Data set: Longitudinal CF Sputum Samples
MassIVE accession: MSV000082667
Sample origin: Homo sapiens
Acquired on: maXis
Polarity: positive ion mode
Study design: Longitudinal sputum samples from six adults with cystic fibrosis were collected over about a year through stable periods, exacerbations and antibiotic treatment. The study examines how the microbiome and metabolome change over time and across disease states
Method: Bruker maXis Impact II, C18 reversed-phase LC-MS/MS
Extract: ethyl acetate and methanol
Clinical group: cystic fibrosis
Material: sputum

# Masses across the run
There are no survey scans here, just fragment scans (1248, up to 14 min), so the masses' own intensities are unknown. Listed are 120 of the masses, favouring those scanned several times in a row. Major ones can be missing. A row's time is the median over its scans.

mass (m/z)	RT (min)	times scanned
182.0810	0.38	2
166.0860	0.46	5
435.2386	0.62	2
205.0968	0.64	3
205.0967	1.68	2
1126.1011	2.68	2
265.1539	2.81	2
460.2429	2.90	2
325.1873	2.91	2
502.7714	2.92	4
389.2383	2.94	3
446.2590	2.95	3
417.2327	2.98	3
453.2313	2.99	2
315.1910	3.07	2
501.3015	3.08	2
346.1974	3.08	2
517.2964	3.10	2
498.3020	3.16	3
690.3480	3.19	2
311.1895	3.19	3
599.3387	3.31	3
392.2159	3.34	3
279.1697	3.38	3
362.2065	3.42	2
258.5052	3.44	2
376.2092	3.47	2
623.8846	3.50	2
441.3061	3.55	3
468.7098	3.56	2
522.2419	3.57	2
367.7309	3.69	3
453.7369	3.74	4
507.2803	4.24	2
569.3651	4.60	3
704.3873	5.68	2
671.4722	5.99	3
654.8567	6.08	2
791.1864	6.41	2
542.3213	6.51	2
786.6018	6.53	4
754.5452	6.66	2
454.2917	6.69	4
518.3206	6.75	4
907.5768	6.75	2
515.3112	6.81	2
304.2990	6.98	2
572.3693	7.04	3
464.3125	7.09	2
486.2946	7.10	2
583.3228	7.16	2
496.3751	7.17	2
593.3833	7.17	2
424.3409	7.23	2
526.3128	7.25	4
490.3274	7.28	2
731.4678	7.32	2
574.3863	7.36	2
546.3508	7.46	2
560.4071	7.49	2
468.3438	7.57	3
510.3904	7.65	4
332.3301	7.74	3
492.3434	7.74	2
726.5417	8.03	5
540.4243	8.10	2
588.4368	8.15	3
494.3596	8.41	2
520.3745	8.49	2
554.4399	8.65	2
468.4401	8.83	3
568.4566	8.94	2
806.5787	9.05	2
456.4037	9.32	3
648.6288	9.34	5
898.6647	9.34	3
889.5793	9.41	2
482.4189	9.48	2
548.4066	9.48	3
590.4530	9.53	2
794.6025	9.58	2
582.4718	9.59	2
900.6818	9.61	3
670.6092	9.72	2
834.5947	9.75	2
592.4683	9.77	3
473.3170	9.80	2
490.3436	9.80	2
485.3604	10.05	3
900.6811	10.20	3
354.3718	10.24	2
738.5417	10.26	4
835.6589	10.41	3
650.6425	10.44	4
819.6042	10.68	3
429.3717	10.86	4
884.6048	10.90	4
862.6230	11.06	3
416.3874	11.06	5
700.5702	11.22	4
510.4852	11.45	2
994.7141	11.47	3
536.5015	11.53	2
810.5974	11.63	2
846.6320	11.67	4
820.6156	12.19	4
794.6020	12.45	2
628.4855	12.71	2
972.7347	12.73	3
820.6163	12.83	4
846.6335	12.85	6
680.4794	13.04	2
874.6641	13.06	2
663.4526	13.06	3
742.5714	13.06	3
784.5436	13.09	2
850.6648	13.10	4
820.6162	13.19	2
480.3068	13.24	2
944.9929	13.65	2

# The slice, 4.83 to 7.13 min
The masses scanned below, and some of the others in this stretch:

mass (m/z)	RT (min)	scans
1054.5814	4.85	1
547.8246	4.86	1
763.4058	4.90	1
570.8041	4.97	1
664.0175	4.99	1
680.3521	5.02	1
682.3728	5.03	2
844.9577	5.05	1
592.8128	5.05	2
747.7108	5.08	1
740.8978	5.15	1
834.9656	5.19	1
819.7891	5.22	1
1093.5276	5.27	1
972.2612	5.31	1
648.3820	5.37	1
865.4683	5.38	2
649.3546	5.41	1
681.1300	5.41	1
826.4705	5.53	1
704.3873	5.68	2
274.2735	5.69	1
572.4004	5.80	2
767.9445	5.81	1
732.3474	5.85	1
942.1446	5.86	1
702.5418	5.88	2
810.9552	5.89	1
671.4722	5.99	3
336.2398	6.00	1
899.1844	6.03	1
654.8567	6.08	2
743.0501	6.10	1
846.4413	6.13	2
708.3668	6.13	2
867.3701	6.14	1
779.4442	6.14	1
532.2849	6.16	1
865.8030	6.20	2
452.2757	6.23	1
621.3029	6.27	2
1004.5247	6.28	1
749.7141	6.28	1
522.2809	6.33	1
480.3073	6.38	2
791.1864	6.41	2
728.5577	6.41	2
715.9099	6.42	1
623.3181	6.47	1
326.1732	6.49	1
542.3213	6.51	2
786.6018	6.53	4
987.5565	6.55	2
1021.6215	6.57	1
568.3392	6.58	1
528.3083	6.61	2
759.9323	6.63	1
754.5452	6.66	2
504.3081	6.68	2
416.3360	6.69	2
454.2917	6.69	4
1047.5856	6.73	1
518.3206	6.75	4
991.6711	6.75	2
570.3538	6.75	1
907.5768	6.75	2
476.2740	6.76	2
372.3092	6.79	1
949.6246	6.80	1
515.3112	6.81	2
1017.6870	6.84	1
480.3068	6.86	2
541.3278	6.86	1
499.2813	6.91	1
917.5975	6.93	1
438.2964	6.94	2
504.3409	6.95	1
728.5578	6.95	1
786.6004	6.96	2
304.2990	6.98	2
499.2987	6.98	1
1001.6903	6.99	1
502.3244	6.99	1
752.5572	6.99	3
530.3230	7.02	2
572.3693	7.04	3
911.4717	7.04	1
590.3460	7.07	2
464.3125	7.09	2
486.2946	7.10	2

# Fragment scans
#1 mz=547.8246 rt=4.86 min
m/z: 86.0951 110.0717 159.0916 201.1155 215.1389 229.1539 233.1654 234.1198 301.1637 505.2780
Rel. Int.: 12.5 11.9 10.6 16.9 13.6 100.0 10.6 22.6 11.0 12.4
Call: By mass alone: 159.0916 C10H11N2+. No formula scored well. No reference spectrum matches.

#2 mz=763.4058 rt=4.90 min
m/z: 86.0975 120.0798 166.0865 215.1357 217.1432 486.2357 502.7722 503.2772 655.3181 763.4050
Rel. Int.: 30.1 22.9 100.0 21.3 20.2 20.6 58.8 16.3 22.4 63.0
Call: By mass alone: 166.0865 C9H12NO2+. No formula scored well. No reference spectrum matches.

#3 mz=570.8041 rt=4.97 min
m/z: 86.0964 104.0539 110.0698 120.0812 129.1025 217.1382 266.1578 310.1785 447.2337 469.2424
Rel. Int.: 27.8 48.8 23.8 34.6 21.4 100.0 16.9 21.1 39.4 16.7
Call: By mass alone: 129.1025 C6H13N2O+, 120.0812 C8H10N+, 86.0964 C5H12N+. Often a marker: 120.0812 (phenylalanine immonium), 86.0964 (leucine or isoleucine immonium); isomers are possible. No formula scored well. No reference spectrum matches.

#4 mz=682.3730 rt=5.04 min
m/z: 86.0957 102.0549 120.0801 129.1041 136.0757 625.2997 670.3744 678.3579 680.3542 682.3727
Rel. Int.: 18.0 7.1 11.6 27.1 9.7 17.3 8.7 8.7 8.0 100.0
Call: By mass alone: 136.0757 C8H10NO+, 120.0801 C8H10N+, 102.0549 C4H8NO2+, 86.0957 C5H12N+. Often a marker: 136.0757 (tyrosine immonium), 120.0801 (phenylalanine immonium), 86.0957 (leucine or isoleucine immonium); isomers are possible. No formula scored well. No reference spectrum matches.

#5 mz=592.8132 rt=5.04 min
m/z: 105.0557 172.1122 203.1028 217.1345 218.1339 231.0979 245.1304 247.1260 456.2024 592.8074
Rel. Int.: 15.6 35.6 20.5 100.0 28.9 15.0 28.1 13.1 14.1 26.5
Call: By mass alone: 172.1122 C12H14N+. No formula scored well. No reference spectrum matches.

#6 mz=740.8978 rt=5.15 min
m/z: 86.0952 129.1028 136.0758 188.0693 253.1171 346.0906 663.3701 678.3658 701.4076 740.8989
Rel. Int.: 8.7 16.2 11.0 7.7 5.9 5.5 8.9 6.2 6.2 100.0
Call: By mass alone: 136.0758 C8H10NO+, 129.1028 C6H13N2O+. Often a marker: 136.0758 (tyrosine immonium); isomers are possible. No formula scored well. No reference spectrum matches.

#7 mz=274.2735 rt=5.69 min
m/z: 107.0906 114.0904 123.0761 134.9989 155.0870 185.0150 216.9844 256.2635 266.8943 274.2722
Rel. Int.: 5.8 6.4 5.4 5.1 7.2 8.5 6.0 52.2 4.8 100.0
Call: Ion formula probably C16H36NO2+.
Fragment ions: m/z 114.0904 C6H12NO+; m/z 256.2635 C16H34NO+; m/z 274.2722 C16H36NO2+ (precursor)

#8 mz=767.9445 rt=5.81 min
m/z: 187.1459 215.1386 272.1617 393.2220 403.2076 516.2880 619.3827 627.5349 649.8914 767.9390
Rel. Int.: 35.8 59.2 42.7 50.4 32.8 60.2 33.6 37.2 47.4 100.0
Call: No formula scored well. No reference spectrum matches.

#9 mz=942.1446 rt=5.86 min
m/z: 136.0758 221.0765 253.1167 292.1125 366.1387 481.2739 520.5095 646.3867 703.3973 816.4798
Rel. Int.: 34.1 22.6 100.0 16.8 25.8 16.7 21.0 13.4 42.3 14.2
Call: By mass alone: 136.0758 C8H10NO+. Often a marker: 136.0758 (tyrosine immonium); isomers are possible. No formula scored well. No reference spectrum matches.

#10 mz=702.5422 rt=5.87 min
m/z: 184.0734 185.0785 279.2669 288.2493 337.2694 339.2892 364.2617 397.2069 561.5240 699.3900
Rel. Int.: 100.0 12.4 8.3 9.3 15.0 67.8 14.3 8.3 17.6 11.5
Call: Ion formula probably C39H77NO7P+. Likely class: Glycerophospholipids.
Fragment ions: m/z 184.0734 C5H15NO4P+; m/z 279.2669 C19H35O+; m/z 339.2892 C21H39O3+; m/z 561.5240 C37H69O3+

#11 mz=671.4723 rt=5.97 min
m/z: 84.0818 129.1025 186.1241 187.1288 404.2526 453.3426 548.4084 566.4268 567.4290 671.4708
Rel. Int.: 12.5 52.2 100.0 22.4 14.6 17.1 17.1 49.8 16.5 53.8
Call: Ion C33H63N6O8+, likely [M+H]+ of C33H62N6O8; structure open.
Fragment ions: m/z 129.1025 C6H13N2O+; m/z 186.1241 C8H16N3O2+; m/z 566.4268 C30H56N5O5+; m/z 671.4708 C33H63N6O8+ (precursor)

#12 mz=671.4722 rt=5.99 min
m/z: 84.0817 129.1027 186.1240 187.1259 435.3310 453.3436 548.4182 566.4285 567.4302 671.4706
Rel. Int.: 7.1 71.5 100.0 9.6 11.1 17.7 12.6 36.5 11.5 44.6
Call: Ion C33H63N6O8+, likely [M+H]+ of C33H62N6O8; structure open.
Fragment ions: m/z 84.0817 C5H10N+; m/z 129.1027 C6H13N2O+; m/z 186.1240 C8H16N3O2+; m/z 671.4706 C33H63N6O8+ (precursor)

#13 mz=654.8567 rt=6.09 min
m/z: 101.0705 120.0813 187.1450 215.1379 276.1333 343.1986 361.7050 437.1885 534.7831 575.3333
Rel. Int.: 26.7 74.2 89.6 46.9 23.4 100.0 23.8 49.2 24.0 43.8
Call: By mass alone: 120.0813 C8H10N+, 101.0705 C4H9N2O+. Often a marker: 120.0813 (phenylalanine immonium); isomers are possible. No formula scored well. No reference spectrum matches.

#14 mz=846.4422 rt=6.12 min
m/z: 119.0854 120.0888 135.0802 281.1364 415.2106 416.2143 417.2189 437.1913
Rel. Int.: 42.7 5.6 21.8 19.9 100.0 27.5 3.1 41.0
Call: Ion formula probably C48H64NO12+. Another ion of the same compound would help confirm this.
Fragment ions: m/z 119.0854 C9H11+; m/z 135.0802 C9H11O+; m/z 415.2106 C24H31O6+; m/z 437.1913 C33H25O+

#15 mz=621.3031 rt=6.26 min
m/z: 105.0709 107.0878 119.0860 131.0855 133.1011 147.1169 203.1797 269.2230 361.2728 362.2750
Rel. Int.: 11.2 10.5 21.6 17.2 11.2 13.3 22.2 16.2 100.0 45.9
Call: Likely the lipid LPI 20:4 (C29H49O12P, [M+H]+).
Fragment ions: m/z 119.0860 C9H11+; m/z 131.0855 C10H11+; m/z 133.1011 C10H13+; m/z 147.1169 C11H15+; m/z 203.1797 C15H23+; m/z 361.2728 C23H37O3+

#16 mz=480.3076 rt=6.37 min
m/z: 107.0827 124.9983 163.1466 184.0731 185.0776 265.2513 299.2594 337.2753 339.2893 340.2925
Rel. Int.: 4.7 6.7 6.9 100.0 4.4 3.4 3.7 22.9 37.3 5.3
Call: Ion formula probably C23H47NO7P+.
Fragment ions: m/z 184.0731 C5H15NO4P+; m/z 339.2893 C21H39O3+

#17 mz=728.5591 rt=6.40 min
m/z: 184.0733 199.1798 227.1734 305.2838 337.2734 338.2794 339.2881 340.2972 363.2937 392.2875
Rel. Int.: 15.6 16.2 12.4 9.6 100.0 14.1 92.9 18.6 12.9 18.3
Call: The ion is C41H79NO7P+. Likely class: Glycerophospholipids. A better scan would help confirm this.
Fragment ions: m/z 184.0733 C5H15NO4P+; m/z 305.2838 C21H37O+; m/z 337.2734 C21H37O3+; m/z 339.2881 C21H39O3+

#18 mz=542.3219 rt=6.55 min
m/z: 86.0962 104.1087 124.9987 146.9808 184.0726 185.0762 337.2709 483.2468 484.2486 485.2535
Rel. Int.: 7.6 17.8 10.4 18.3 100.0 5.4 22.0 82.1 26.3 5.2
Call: The ion is C28H49NO7P+. A better scan would help confirm this.

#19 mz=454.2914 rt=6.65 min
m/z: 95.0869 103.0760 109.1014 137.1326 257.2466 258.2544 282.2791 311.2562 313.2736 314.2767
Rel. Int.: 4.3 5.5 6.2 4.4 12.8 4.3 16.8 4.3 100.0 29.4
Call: lysophosphatidylethanolamine; LPE 16:0; C21H44NO7P; [M+H]+.
Fragment ions: m/z 103.0760 C5H11O2+; m/z 109.1014 C8H13+; m/z 137.1326 C10H17+; m/z 257.2466 C16H33O2+; m/z 282.2791 C18H36NO+; m/z 313.2736 C19H37O3+

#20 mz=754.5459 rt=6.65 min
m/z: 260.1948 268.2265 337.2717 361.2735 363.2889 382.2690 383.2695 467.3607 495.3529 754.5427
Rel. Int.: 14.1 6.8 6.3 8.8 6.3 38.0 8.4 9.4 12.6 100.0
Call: No formula scored well. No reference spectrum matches.

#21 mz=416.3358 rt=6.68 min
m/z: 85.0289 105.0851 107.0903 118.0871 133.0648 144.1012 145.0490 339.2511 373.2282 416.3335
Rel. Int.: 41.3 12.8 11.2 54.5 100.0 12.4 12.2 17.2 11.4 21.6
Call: CAR 16:0;O, C23H45NO5, [M+H]+; acylcarnitine by its class-specific fragments.
Fragment ions: m/z 85.0289 C4H5O2+; m/z 133.0648 C9H9O+; m/z 144.1012 C7H14NO2+; m/z 145.0490 C6H9O4+; m/z 339.2511 C20H35O4+; m/z 416.3335 C23H46NO5+ (precursor)

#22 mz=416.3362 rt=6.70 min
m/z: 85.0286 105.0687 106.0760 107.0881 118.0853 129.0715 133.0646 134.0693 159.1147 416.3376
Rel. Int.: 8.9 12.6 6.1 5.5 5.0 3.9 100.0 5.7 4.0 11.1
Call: Ion formula probably C23H46NO5+. A better scan would help confirm this.
Fragment ions: m/z 85.0286 C4H5O2+; m/z 118.0853 C5H12NO2+; m/z 133.0646 C9H9O+; m/z 416.3376 C23H46NO5+ (precursor)

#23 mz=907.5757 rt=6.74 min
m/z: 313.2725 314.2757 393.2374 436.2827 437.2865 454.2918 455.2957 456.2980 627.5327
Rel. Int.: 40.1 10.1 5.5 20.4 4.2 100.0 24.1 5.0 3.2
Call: Elutes with scan 19, and the two masses fit one molecule, C21H44NO7P, as [M+H]+ there and [2M+H]+ here. So this ion is probably C42H89N2O14P2+.
Fragment ions: m/z 313.2725 C19H37O3+; m/z 393.2374 C21H33N2O5+; m/z 454.2918 C21H45NO7P+

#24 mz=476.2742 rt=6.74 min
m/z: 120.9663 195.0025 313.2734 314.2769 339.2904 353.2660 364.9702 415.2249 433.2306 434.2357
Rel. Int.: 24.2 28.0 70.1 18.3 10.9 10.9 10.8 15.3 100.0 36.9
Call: Comes out with scan 19, and the two masses fit one molecule, C21H44NO7P, as [M+H]+ there and [M+Na]+ here. A weak lead: LPE 16:0, C21H44NO7P, [M+Na]+. A better scan would help confirm this.
Fragment ions: m/z 195.0025 C3H9NaO6P+; m/z 313.2734 C19H37O3+; m/z 353.2660 C19H38NaO4+; m/z 433.2306 C19H39NaO7P+

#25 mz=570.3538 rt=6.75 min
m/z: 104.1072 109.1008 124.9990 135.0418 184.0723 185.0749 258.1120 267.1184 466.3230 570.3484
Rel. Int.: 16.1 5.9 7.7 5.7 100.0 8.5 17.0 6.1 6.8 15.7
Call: LPC 22:5, C30H52NO7P, [M+H]+; lysophosphatidylcholine by its class-specific fragments.
Fragment ions: m/z 104.1072 C5H14NO+; m/z 109.1008 C8H13+; m/z 124.9990 C2H6O4P+; m/z 184.0723 C5H15NO4P+; m/z 258.1120 C15H16NO3+; m/z 570.3484 C30H53NO7P+ (precursor)

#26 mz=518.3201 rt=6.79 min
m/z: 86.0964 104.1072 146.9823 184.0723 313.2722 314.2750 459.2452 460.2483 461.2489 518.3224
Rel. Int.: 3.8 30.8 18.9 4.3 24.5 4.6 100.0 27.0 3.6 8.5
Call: The ion is C24H50NNaO7P+. A better scan would help confirm this.

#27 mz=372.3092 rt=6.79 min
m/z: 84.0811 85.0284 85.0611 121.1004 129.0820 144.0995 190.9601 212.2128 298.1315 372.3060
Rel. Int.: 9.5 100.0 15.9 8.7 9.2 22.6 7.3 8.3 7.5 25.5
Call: The ion is C21H42NO4+.
Fragment ions: m/z 84.0811 C5H10N+; m/z 85.0284 C4H5O2+; m/z 121.1004 C9H13+; m/z 372.3060 C21H42NO4+ (precursor)

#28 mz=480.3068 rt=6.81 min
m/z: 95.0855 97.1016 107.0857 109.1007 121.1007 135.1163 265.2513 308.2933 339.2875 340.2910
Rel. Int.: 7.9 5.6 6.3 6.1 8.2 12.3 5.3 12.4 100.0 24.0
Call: LPE 18:1, C23H46NO7P, [M+H]+; lysophosphatidylethanolamine by its class-specific fragments. Double-bond position and branching are not determined.
Fragment ions: m/z 95.0855 C7H11+; m/z 97.1016 C7H13+; m/z 107.0857 C8H11+; m/z 109.1007 C8H13+; m/z 121.1007 C9H13+; m/z 135.1163 C10H15+; m/z 265.2513 C18H33O+; m/z 308.2933 C20H38NO+; m/z 339.2875 C21H39O3+

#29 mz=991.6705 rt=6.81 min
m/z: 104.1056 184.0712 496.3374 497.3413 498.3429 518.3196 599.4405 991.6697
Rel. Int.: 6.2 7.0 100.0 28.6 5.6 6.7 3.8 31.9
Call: The ion is C48H101N2O14P2+.

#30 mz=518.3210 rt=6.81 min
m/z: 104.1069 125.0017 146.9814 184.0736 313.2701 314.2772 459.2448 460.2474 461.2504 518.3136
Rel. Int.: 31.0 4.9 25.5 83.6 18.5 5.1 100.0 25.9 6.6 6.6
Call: The ion is C24H50NNaO7P+. A better scan would help confirm this.

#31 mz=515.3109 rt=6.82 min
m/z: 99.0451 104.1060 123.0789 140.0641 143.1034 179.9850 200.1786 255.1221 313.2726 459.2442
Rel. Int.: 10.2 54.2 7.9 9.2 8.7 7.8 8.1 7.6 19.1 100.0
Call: No formula scored well. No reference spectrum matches.

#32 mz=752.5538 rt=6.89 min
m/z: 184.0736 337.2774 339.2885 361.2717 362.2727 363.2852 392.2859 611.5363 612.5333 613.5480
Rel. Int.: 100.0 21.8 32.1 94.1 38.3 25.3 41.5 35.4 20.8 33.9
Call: The ion is C43H79NO7P+. Likely class: Glycerophospholipids.
Fragment ions: m/z 184.0736 C5H15NO4P+; m/z 337.2774 C24H35N+•; m/z 339.2885 C21H39O3+; m/z 361.2717 C23H37O3+; m/z 611.5363 C41H71O3+; m/z 612.5333 C40H70NO3+

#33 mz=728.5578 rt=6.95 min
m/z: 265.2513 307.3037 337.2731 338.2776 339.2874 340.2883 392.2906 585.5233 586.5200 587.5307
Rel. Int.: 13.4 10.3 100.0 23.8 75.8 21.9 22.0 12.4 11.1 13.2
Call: The ion is C41H79NO7P+. Likely class: Glycerophospholipids.
Fragment ions: m/z 265.2513 C18H33O+; m/z 337.2731 C21H37O3+; m/z 392.2906 C20H43NO4P+; m/z 585.5233 C39H69O3+; m/z 586.5200 C38H68NO3+

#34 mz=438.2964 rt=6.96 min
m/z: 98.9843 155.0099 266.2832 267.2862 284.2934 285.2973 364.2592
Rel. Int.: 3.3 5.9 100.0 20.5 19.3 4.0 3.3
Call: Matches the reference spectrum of LPE O-16:1: C21H44NO6P, ion [M+H]+. Compound class: ether lysophosphatidylethanolamine.
Fragment ions: m/z 98.9843 H4O4P+; m/z 155.0099 C3H8O5P+; m/z 266.2832 C18H36N+; m/z 284.2934 C18H38NO+; m/z 364.2592 C18H39NO4P+

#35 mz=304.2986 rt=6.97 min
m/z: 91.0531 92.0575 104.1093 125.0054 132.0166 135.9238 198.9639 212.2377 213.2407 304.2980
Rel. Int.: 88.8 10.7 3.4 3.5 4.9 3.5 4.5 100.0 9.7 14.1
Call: Likely Benzododecinium, CCCCCCCCCCCC[N+](C)(C)Cc1ccccc1 or a close isomer (C21H38N, [M]+). Likely class: Benzene and substituted derivatives. A better scan would help confirm this.
Fragment ions: m/z 91.0531 C7H7+; m/z 212.2377 C14H30N+; m/z 304.2980 C21H38N+ (precursor)

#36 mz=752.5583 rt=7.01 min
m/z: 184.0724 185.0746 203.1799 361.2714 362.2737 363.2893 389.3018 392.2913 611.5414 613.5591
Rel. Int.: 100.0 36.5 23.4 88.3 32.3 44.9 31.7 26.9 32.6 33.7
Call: The ion is C43H79NO7P+. Likely class: Glycerophospholipids.
Fragment ions: m/z 184.0724 C5H15NO4P+; m/z 203.1799 C15H23+; m/z 363.2893 C23H39O3+; m/z 392.2913 C20H43NO4P+; m/z 611.5414 C41H71O3+

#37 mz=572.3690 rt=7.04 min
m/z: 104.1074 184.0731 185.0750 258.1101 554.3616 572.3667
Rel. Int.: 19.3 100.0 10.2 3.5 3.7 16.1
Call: LPC 22:4, C30H54NO7P, [M+H]+; lysophosphatidylcholine by its class-specific fragments.
Fragment ions: m/z 104.1074 C5H14NO+; m/z 184.0731 C5H15NO4P+; m/z 572.3667 C30H55NO7P+ (precursor)

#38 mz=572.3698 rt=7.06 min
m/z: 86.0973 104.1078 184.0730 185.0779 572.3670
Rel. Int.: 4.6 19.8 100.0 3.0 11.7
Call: LPC 22:4, C30H54NO7P, [M+H]+; lysophosphatidylcholine by its class-specific fragments. Double-bond position and branching are not determined.
Fragment ions: m/z 86.0973 C5H12N+; m/z 104.1078 C5H14NO+; m/z 184.0730 C5H15NO4P+; m/z 572.3670 C30H55NO7P+ (precursor)

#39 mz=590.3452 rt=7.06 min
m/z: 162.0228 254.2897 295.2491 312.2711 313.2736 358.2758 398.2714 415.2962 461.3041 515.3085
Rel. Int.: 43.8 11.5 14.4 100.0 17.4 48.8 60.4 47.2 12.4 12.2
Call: Ion C28H52N3O8S+, likely [M+H]+ of C28H51N3O8S; structure open.
Fragment ions: m/z 162.0228 C5H8NO3S+; m/z 312.2711 C19H38NS+; m/z 358.2758 C20H40NO2S+; m/z 398.2714 C22H40NO3S+; m/z 415.2962 C25H39N2O3+; m/z 461.3041 C23H45N2O5S+

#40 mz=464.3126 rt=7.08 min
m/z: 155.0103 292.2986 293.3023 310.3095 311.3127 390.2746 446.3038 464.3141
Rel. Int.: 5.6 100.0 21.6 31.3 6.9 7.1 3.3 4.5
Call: C23H46NO6P, seen as [M+H]+: LPE O-18:2. (ether lysophosphatidylethanolamine).
Fragment ions: m/z 155.0103 C3H8O5P+; m/z 292.2986 C20H38N+; m/z 310.3095 C20H40NO+; m/z 390.2746 C20H41NO4P+; m/z 446.3038 C23H45NO5P+; m/z 464.3141 C23H47NO6P+ (precursor)

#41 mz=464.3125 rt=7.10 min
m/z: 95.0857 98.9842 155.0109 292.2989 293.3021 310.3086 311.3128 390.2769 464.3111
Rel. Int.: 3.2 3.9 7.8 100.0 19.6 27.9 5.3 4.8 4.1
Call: LPE O-18:2, C23H46NO6P, [M+H]+ (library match). Class: ether lysophosphatidylethanolamine.
Fragment ions: m/z 155.0109 C3H8O5P+; m/z 292.2989 C20H38N+; m/z 390.2769 C20H41NO4P+; m/z 464.3111 C23H47NO6P+ (precursor)

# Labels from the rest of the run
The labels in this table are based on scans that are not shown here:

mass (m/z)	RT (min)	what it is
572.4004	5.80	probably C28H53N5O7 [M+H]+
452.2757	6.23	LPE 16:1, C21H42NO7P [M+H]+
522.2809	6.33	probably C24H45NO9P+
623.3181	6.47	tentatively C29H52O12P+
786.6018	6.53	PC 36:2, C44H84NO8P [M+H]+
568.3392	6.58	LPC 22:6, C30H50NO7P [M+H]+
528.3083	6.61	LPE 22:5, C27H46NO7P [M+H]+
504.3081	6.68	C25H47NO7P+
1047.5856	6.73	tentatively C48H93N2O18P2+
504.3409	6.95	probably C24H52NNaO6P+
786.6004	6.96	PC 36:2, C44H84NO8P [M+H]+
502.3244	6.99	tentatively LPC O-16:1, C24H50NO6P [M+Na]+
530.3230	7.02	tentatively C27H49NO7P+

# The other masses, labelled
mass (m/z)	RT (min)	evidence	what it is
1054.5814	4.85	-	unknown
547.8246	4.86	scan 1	unknown
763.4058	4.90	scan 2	unknown
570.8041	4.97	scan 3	unknown
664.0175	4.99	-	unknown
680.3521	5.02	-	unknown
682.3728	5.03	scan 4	unknown
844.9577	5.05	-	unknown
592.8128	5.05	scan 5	unknown
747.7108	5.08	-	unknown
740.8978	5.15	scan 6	unknown
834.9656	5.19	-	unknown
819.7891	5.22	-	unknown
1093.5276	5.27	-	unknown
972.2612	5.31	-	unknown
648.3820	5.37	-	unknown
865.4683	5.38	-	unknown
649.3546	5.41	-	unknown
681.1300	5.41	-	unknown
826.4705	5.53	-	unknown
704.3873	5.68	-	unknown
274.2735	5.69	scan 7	tentatively C16H36NO2+
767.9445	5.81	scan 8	unknown
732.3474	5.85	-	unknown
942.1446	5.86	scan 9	unknown
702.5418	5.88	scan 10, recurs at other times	tentatively C39H77NO7P+ (perhaps background, or a peak's tail)
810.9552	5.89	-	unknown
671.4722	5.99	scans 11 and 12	probably C33H62N6O8 [M+H]+
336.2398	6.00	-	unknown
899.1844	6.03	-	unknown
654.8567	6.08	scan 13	unknown
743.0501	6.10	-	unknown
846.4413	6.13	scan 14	tentatively C48H64NO12+
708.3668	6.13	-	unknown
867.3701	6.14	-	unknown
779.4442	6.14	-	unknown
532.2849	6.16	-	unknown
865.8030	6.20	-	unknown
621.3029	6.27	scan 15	likely LPI 20:4, C29H49O12P [M+H]+
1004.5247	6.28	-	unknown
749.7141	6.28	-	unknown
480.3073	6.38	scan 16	tentatively C23H47NO7P+
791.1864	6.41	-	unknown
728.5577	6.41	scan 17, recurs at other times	probably C41H79NO7P+ (perhaps background, or a peak's tail)
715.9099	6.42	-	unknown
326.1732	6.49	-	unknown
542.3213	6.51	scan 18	probably C28H49NO7P+
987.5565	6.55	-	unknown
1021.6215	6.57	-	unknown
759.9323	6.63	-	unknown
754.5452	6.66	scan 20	unknown
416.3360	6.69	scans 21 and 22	CAR 16:0;O, C23H45NO5 [M+H]+
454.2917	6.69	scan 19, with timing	LPE 16:0, C21H44NO7P [M+H]+, though it may just be [M+K]+ of the molecule that gives 416.3360 (CAR 16:0;O)
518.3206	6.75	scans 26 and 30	probably C24H50NNaO7P+
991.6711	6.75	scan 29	C48H101N2O14P2+
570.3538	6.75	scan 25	LPC 22:5, C30H52NO7P [M+H]+
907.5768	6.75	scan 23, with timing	probably [2M+H]+ of the molecule that gives 476.2740 (tentatively LPE 16:0)
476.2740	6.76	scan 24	tentatively LPE 16:0, C21H44NO7P [M+Na]+
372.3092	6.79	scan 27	C21H42NO4+
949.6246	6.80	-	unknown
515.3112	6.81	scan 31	unknown
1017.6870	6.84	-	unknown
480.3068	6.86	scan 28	LPE 18:1, C23H46NO7P [M+H]+
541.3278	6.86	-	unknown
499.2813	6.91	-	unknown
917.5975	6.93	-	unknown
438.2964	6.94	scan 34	putatively LPE O-16:1, C21H44NO6P [M+H]+
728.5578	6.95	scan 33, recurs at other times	C41H79NO7P+ (perhaps background, or a peak's tail)
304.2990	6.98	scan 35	likely Benzododecinium or an isomer, C21H38N [M]+, usually a lab contaminant
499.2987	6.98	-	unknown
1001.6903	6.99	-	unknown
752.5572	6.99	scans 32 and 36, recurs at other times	C43H79NO7P+ (perhaps background, or a peak's tail)
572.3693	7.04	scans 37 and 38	LPC 22:4, C30H54NO7P [M+H]+
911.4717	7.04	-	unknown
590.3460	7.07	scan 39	probably C28H51N3O8S [M+H]+
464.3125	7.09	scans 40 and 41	putatively LPE O-18:2, C23H46NO6P [M+H]+
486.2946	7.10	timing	probably [M+Na]+ of the molecule that gives 464.3125 (putatively LPE O-18:2)

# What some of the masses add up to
- At 6.76 min, 2 masses probably come from one molecule, tentatively LPE 16:0 (C21H44NO7P): 476.2740 [M+Na]+ and 907.5768 [2M+H]+.
- At 7.09 min, 2 masses probably come from one molecule, putatively LPE O-18:2 (C23H46NO6P): 464.3125 [M+H]+ and 486.2946 [M+Na]+.